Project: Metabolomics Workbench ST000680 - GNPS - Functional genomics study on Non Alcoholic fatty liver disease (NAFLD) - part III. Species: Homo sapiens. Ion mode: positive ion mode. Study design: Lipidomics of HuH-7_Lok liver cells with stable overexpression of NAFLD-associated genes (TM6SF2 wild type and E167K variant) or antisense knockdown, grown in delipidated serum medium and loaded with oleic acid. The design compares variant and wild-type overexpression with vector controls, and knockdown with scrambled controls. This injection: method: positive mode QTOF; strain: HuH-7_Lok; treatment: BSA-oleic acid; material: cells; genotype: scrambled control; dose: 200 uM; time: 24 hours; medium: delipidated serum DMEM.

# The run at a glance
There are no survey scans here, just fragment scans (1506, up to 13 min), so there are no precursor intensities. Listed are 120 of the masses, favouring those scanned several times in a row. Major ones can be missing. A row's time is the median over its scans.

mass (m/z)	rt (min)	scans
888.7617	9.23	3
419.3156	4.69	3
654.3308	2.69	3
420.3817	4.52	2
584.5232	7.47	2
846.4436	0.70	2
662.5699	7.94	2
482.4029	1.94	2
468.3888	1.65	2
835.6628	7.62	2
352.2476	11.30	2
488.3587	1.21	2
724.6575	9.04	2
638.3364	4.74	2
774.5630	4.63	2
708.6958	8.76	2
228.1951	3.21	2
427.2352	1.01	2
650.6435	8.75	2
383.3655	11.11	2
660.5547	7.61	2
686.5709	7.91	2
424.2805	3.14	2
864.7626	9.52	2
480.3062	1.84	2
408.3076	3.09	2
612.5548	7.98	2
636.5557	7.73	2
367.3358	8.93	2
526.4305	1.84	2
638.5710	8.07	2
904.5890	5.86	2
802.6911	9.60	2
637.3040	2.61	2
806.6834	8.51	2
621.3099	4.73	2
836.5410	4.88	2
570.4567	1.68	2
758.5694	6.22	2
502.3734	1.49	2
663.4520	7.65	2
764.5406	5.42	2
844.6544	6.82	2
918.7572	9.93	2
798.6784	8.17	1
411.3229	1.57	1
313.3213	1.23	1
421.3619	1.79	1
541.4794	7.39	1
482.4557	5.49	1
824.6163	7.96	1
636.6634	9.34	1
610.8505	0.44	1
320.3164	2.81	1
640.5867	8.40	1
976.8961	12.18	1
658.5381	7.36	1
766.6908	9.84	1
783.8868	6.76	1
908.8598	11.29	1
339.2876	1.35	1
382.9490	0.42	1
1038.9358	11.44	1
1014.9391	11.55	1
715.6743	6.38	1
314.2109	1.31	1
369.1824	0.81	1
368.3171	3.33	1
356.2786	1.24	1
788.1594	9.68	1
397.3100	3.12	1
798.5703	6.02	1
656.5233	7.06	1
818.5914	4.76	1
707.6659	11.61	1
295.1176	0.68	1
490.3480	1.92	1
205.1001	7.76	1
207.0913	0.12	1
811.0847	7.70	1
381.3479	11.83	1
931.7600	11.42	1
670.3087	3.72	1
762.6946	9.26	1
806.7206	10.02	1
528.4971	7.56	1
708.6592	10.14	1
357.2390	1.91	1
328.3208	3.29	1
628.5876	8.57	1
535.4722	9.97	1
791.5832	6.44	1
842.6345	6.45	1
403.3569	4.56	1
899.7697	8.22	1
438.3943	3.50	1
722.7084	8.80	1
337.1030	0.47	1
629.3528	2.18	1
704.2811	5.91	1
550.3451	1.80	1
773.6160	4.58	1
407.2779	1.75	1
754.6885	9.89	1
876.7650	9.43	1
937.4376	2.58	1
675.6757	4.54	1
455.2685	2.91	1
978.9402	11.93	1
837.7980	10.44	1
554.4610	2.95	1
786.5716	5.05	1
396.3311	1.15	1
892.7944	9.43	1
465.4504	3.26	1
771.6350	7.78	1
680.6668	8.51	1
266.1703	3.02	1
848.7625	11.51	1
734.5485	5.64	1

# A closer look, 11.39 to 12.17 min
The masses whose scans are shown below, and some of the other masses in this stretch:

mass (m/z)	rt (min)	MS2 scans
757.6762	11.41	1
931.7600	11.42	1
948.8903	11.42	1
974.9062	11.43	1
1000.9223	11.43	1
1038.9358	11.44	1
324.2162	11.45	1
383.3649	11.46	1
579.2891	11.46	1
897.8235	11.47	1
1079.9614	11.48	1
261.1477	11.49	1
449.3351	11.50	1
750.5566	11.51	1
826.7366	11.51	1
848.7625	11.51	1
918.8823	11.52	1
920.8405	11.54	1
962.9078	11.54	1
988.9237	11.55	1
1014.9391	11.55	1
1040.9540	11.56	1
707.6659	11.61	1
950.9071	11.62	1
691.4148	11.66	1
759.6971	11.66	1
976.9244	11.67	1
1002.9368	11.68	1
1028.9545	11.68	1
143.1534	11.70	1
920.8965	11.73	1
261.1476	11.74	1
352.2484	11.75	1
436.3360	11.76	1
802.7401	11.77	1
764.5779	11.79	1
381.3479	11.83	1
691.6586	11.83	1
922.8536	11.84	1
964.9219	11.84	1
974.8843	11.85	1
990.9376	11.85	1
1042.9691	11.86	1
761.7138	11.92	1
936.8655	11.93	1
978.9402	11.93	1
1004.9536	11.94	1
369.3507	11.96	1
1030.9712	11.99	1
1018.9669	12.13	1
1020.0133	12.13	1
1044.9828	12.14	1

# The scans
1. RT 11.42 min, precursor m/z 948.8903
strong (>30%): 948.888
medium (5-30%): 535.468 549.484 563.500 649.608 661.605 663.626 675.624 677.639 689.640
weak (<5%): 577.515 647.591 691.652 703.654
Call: [M+NH4]+ of TG 57:1, C60H114O6 (rule-based lipid annotation).
Annotated peaks:
- 535.468 = C34H63O4+
- 549.484 = C35H65O4+
- 563.500 = C36H67O4+
- 577.515 = C37H69O4+
- 649.608 = C42H81O4+
- 663.626 = C43H83O4+
- 675.624 = C44H83O4+
- 677.639 = C44H85O4+
- 689.640 = C45H85O4+
- 703.654 = C46H87O4+
- 948.888 = C60H118NO6+ (precursor)

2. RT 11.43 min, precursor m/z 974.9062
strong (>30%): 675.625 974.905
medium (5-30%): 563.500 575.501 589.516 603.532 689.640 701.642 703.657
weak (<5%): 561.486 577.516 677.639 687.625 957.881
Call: Level 3: TG 59:2 | C62H116O6 | [M+NH4]+. Sum composition; the individual chains are not resolved.
Annotated peaks:
- 561.486 = C36H65O4+
- 563.500 = C36H67O4+
- 575.501 = C37H67O4+
- 577.516 = C37H69O4+
- 589.516 = C38H69O4+
- 603.532 = C39H71O4+
- 675.625 = C44H83O4+
- 677.639 = C44H85O4+
- 687.625 = C45H83O4+
- 689.640 = C45H85O4+
- 701.642 = C46H85O4+
- 703.657 = C46H87O4+
- 957.881 = C62H117O6+ loss of NH3
- 974.905 = C62H120NO6+ (precursor)

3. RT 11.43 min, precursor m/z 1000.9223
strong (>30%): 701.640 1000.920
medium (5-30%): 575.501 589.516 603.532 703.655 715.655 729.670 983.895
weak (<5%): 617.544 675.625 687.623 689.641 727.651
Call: Level 3: TG 61:3 | C64H118O6 | [M+NH4]+.
Annotated peaks:
- 575.501 = C37H67O4+
- 589.516 = C38H69O4+
- 603.532 = C39H71O4+
- 675.625 = C44H83O4+
- 687.623 = C45H83O4+
- 689.641 = C45H85O4+
- 701.640 = C46H85O4+
- 703.655 = C46H87O4+
- 715.655 = C47H87O4+
- 729.670 = C48H89O4+
- 983.895 = C64H119O6+ loss of NH3
- 1000.920 = C64H122NO6+ (precursor)

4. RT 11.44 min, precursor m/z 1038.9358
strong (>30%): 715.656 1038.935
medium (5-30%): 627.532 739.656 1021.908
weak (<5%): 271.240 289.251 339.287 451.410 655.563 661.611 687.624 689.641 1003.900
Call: Best ion formula, uncertain: C67H124NO6+.
Annotated peaks:
- 289.251 = C20H33O+
- 339.287 = C21H39O3+
- 627.532 = C41H71O4+
- 655.563 = C43H75O4+
- 687.624 = C45H83O4+
- 689.641 = C45H85O4+
- 715.656 = C47H87O4+
- 739.656 = C49H87O4+
- 1003.900 = C67H119O5+ loss of H2O + NH3
- 1021.908 = C67H121O6+ loss of NH3
- 1038.935 = C67H124NO6+ (precursor)

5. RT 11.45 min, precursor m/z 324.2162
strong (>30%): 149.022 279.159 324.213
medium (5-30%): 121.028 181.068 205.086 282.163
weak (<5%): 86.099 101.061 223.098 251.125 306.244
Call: Precursor loses C2H7N to 279.159. Candidate ion formulas, none certain: C18H30NO4+ 0.70. The first would be C18H29NO4 as [M+H]+. Under C18H30NO4+: assigned ions: 279.159 C16H23O4+, 223.098 C12H15O4+, 149.022 C8H5O3+, 121.028 C7H5O2+. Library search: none.

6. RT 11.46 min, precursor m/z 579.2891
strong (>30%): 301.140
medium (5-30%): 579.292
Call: Best ion formula, uncertain: C32H44NaO8+. A better scan would help confirm this. Confidence 0.79.
Annotated peaks:
- 301.140 = C16H22NaO4+
- 579.292 = C32H44NaO8+ (precursor)

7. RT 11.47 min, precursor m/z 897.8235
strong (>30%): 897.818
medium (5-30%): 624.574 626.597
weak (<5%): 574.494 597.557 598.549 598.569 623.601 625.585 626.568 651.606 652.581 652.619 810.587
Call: Ion formula C57H110NaO5+; adduct and structure open. This ion alone may not settle the call.

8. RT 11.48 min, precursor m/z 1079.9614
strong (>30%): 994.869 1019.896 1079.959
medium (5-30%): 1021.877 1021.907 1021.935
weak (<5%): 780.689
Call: Best ion formula, uncertain: C69H127N2O6+. This ion alone may not settle the call. Confidence 0.72.
Annotated peaks:
- 994.869 = C63H114N2O6+•
- 1019.896 = C67H119O6+ loss of C2H8N2
- 1021.907 = C67H121O6+ loss of C2H6N2
- 1079.959 = C69H127N2O6+ (precursor)

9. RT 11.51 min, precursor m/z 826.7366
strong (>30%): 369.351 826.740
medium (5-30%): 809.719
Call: Best ion formula, uncertain: C57H96NO2+. Confidence 0.77. Likely class: Steroids and steroid derivatives.
Annotated peaks:
- 369.351 = C27H45+
- 809.719 = C57H93O2+ loss of NH3
- 826.740 = C57H96NO2+ (precursor)

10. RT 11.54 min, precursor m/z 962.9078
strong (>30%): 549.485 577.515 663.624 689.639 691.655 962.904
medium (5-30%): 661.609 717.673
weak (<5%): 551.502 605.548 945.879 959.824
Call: [M+NH4]+ of TG 58:1, C61H116O6 (rule-based lipid annotation).
Annotated peaks:
- 549.485 = C35H65O4+
- 551.502 = C35H67O4+
- 577.515 = C37H69O4+
- 605.548 = C39H73O4+
- 661.609 = C43H81O4+
- 663.624 = C43H83O4+
- 689.639 = C45H85O4+
- 691.655 = C45H87O4+
- 717.673 = C47H89O4+
- 945.879 = C61H117O6+ loss of NH3
- 962.904 = C61H120NO6+ (precursor)

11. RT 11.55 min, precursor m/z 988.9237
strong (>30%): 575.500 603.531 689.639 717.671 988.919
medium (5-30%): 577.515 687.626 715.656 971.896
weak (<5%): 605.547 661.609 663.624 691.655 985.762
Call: triacylglycerol; TG 60:2; C63H118O6; [M+NH4]+. Sum composition; the individual chains are not resolved.
Annotated peaks:
- 575.500 = C37H67O4+
- 577.515 = C37H69O4+
- 603.531 = C39H71O4+
- 605.547 = C39H73O4+
- 661.609 = C43H81O4+
- 663.624 = C43H83O4+
- 687.626 = C45H83O4+
- 689.639 = C45H85O4+
- 691.655 = C45H87O4+
- 715.656 = C47H87O4+
- 717.671 = C47H89O4+
- 971.896 = C63H119O6+ loss of NH3
- 988.919 = C63H122NO6+ (precursor)

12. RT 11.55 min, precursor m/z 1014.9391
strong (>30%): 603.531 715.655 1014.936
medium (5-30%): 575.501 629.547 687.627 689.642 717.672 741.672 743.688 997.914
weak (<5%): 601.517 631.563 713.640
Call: Lipid: TG 62:3 (C65H120O6, [M+NH4]+).
Annotated peaks:
- 575.501 = C37H67O4+
- 601.517 = C39H69O4+
- 603.531 = C39H71O4+
- 629.547 = C41H73O4+
- 631.563 = C41H75O4+
- 687.627 = C45H83O4+
- 689.642 = C45H85O4+
- 713.640 = C47H85O4+
- 715.655 = C47H87O4+
- 717.672 = C47H89O4+
- 741.672 = C49H89O4+
- 743.688 = C49H91O4+
- 997.914 = C65H121O6+ loss of NH3
- 1014.936 = C65H124NO6+ (precursor)

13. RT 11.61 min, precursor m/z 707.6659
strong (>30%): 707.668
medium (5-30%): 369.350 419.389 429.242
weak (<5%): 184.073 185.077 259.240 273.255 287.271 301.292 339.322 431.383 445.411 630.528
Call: A weak lead: CE 22:1, C49H86O2, [M+H]+. A better scan would help confirm this. Confidence 0.69.
Annotated peaks:
- 259.240 = C19H31+
- 287.271 = C21H35+
- 369.350 = C27H45+
- 419.389 = C28H51O2+
- 707.668 = C49H87O2+ (precursor)

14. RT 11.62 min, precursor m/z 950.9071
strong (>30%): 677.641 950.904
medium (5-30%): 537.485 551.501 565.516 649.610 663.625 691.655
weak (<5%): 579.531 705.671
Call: Lipid: TG 57:0 (C60H116O6, [M+NH4]+).
Annotated peaks:
- 537.485 = C34H65O4+
- 551.501 = C35H67O4+
- 565.516 = C36H69O4+
- 649.610 = C42H81O4+
- 663.625 = C43H83O4+
- 677.641 = C44H85O4+
- 691.655 = C45H87O4+
- 705.671 = C46H89O4+
- 950.904 = C60H120NO6+ (precursor)

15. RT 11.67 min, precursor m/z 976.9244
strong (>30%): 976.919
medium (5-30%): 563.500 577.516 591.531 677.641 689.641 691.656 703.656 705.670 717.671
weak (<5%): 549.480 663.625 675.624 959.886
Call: triacylglycerol; TG 59:1; C62H118O6; [M+NH4]+.
Annotated peaks:
- 563.500 = C36H67O4+
- 577.516 = C37H69O4+
- 591.531 = C38H71O4+
- 663.625 = C43H83O4+
- 675.624 = C44H83O4+
- 677.641 = C44H85O4+
- 689.641 = C45H85O4+
- 691.656 = C45H87O4+
- 703.656 = C46H87O4+
- 705.670 = C46H89O4+
- 717.671 = C47H89O4+
- 976.919 = C62H122NO6+ (precursor)

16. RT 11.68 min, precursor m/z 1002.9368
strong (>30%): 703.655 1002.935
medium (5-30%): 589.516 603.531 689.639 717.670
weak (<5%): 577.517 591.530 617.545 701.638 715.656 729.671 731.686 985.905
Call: triacylglycerol; TG 61:2; C64H120O6; [M+NH4]+. Only the total of carbons and double bonds is known.
Annotated peaks:
- 577.517 = C37H69O4+
- 589.516 = C38H69O4+
- 591.530 = C38H71O4+
- 603.531 = C39H71O4+
- 617.545 = C40H73O4+
- 689.639 = C45H85O4+
- 703.655 = C46H87O4+
- 715.656 = C47H87O4+
- 717.670 = C47H89O4+
- 729.671 = C48H89O4+
- 731.686 = C48H91O4+
- 1002.935 = C64H124NO6+ (precursor)

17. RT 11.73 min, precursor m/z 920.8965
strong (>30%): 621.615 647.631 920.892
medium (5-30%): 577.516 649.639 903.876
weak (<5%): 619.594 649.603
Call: Best ion formula, uncertain: C59H118NO5+.
Annotated peaks:
- 621.615 = C41H81O3+
- 647.631 = C43H83O3+
- 903.876 = C59H115O5+ loss of NH3
- 920.892 = C59H118NO5+ (precursor)

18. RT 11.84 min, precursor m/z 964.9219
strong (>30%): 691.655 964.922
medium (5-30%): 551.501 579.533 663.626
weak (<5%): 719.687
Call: triacylglycerol; TG 58:0; C61H118O6; [M+NH4]+.
Annotated peaks:
- 551.501 = C35H67O4+
- 579.533 = C37H71O4+
- 663.626 = C43H83O4+
- 691.655 = C45H87O4+
- 719.687 = C47H91O4+
- 964.922 = C61H122NO6+ (precursor)

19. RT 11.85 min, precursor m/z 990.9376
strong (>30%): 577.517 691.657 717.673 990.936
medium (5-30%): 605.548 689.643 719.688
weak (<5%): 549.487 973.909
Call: Level 3: TG 60:1 | C63H120O6 | [M+NH4]+.
Annotated peaks:
- 549.487 = C35H65O4+
- 577.517 = C37H69O4+
- 605.548 = C39H73O4+
- 689.643 = C45H85O4+
- 691.657 = C45H87O4+
- 717.673 = C47H89O4+
- 719.688 = C47H91O4+
- 990.936 = C63H124NO6+ (precursor)

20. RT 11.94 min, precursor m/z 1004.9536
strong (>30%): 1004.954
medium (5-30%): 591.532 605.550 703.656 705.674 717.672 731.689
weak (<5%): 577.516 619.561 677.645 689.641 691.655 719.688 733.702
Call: triacylglycerol; TG 61:1; C64H122O6; [M+NH4]+.
Annotated peaks:
- 577.516 = C37H69O4+
- 591.532 = C38H71O4+
- 605.550 = C39H73O4+
- 619.561 = C40H75O4+
- 677.645 = C44H85O4+
- 689.641 = C45H85O4+
- 691.655 = C45H87O4+
- 703.656 = C46H87O4+
- 705.674 = C46H89O4+
- 717.672 = C47H89O4+
- 719.688 = C47H91O4+
- 731.689 = C48H91O4+
- 733.702 = C48H93O4+
- 1004.954 = C64H126NO6+ (precursor)

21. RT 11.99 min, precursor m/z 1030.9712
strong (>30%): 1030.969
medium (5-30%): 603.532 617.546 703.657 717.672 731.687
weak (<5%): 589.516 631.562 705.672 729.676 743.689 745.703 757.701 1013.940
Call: Ion C66H128NO6+, likely [M+NH4]+ of C66H124O6; structure open. Confidence 0.97. Likely class: Glycerolipids.
Annotated peaks:
- 589.516 = C38H69O4+
- 603.532 = C39H71O4+
- 617.546 = C40H73O4+
- 631.562 = C41H75O4+
- 703.657 = C46H87O4+
- 705.672 = C46H89O4+
- 717.672 = C47H89O4+
- 729.676 = C48H89O4+
- 731.687 = C48H91O4+
- 743.689 = C49H91O4+
- 745.703 = C49H93O4+
- 1013.940 = C66H125O6+ loss of NH3
- 1030.969 = C66H128NO6+ (precursor)

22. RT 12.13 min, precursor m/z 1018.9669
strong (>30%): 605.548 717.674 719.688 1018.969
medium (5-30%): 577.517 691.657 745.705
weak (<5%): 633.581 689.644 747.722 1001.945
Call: Lipid: TG 62:1 (C65H124O6, [M+NH4]+). Sum composition; the individual chains are not resolved.
Annotated peaks:
- 577.517 = C37H69O4+
- 605.548 = C39H73O4+
- 633.581 = C41H77O4+
- 689.644 = C45H85O4+
- 691.657 = C45H87O4+
- 717.674 = C47H89O4+
- 719.688 = C47H91O4+
- 745.705 = C49H93O4+
- 1018.969 = C65H128NO6+ (precursor)

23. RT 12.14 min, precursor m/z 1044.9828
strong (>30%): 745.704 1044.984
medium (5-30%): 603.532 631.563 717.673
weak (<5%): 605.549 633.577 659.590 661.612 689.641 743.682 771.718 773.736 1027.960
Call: Best ion formula, uncertain: C67H130NO6+.
Annotated peaks:
- 603.532 = C39H71O4+
- 605.549 = C39H73O4+
- 631.563 = C41H75O4+
- 633.577 = C41H77O4+
- 689.641 = C45H85O4+
- 717.673 = C47H89O4+
- 745.704 = C49H93O4+
- 771.718 = C51H95O4+
- 773.736 = C51H97O4+
- 1027.960 = C67H127O6+ loss of NH3
- 1044.984 = C67H130NO6+ (precursor)

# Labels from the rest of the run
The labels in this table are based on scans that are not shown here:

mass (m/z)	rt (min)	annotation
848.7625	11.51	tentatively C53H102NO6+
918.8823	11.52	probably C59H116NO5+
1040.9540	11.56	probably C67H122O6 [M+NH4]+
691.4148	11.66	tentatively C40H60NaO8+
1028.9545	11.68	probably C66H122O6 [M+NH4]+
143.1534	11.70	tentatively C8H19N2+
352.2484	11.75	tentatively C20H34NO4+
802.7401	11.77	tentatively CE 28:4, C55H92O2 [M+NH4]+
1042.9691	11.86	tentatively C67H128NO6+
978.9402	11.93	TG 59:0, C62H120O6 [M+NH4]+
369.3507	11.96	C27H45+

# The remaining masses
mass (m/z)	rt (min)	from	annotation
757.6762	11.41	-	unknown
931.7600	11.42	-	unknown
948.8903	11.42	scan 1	TG 57:1, C60H114O6 [M+NH4]+
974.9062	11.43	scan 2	TG 59:2, C62H116O6 [M+NH4]+
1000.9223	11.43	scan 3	TG 61:3, C64H118O6 [M+NH4]+
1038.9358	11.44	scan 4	tentatively C67H124NO6+
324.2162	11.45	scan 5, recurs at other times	unknown (perhaps background, or a peak's tail)
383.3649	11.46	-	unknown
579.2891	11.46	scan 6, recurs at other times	tentatively C32H44NaO8+ (perhaps background, or a peak's tail)
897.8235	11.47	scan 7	probably C57H110NaO5+
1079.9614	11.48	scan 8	tentatively C69H127N2O6+
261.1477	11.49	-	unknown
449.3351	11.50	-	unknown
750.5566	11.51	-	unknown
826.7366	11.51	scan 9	tentatively C57H96NO2+
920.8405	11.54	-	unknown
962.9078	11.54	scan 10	TG 58:1, C61H116O6 [M+NH4]+
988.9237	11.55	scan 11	TG 60:2, C63H118O6 [M+NH4]+
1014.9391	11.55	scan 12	TG 62:3, C65H120O6 [M+NH4]+
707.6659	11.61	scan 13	tentatively CE 22:1, C49H86O2 [M+H]+
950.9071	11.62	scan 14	TG 57:0, C60H116O6 [M+NH4]+
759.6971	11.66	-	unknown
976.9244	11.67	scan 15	TG 59:1, C62H118O6 [M+NH4]+
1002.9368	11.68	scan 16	TG 61:2, C64H120O6 [M+NH4]+
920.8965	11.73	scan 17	tentatively C59H118NO5+
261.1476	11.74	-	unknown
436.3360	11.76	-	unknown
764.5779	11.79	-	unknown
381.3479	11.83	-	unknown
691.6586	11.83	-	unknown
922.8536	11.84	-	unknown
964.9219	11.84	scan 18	TG 58:0, C61H118O6 [M+NH4]+
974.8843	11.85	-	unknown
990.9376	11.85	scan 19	TG 60:1, C63H120O6 [M+NH4]+
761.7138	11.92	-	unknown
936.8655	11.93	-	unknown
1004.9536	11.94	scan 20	TG 61:1, C64H122O6 [M+NH4]+
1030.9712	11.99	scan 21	probably C66H124O6 [M+NH4]+
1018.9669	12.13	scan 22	TG 62:1, C65H124O6 [M+NH4]+
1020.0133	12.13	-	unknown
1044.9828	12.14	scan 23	tentatively C67H130NO6+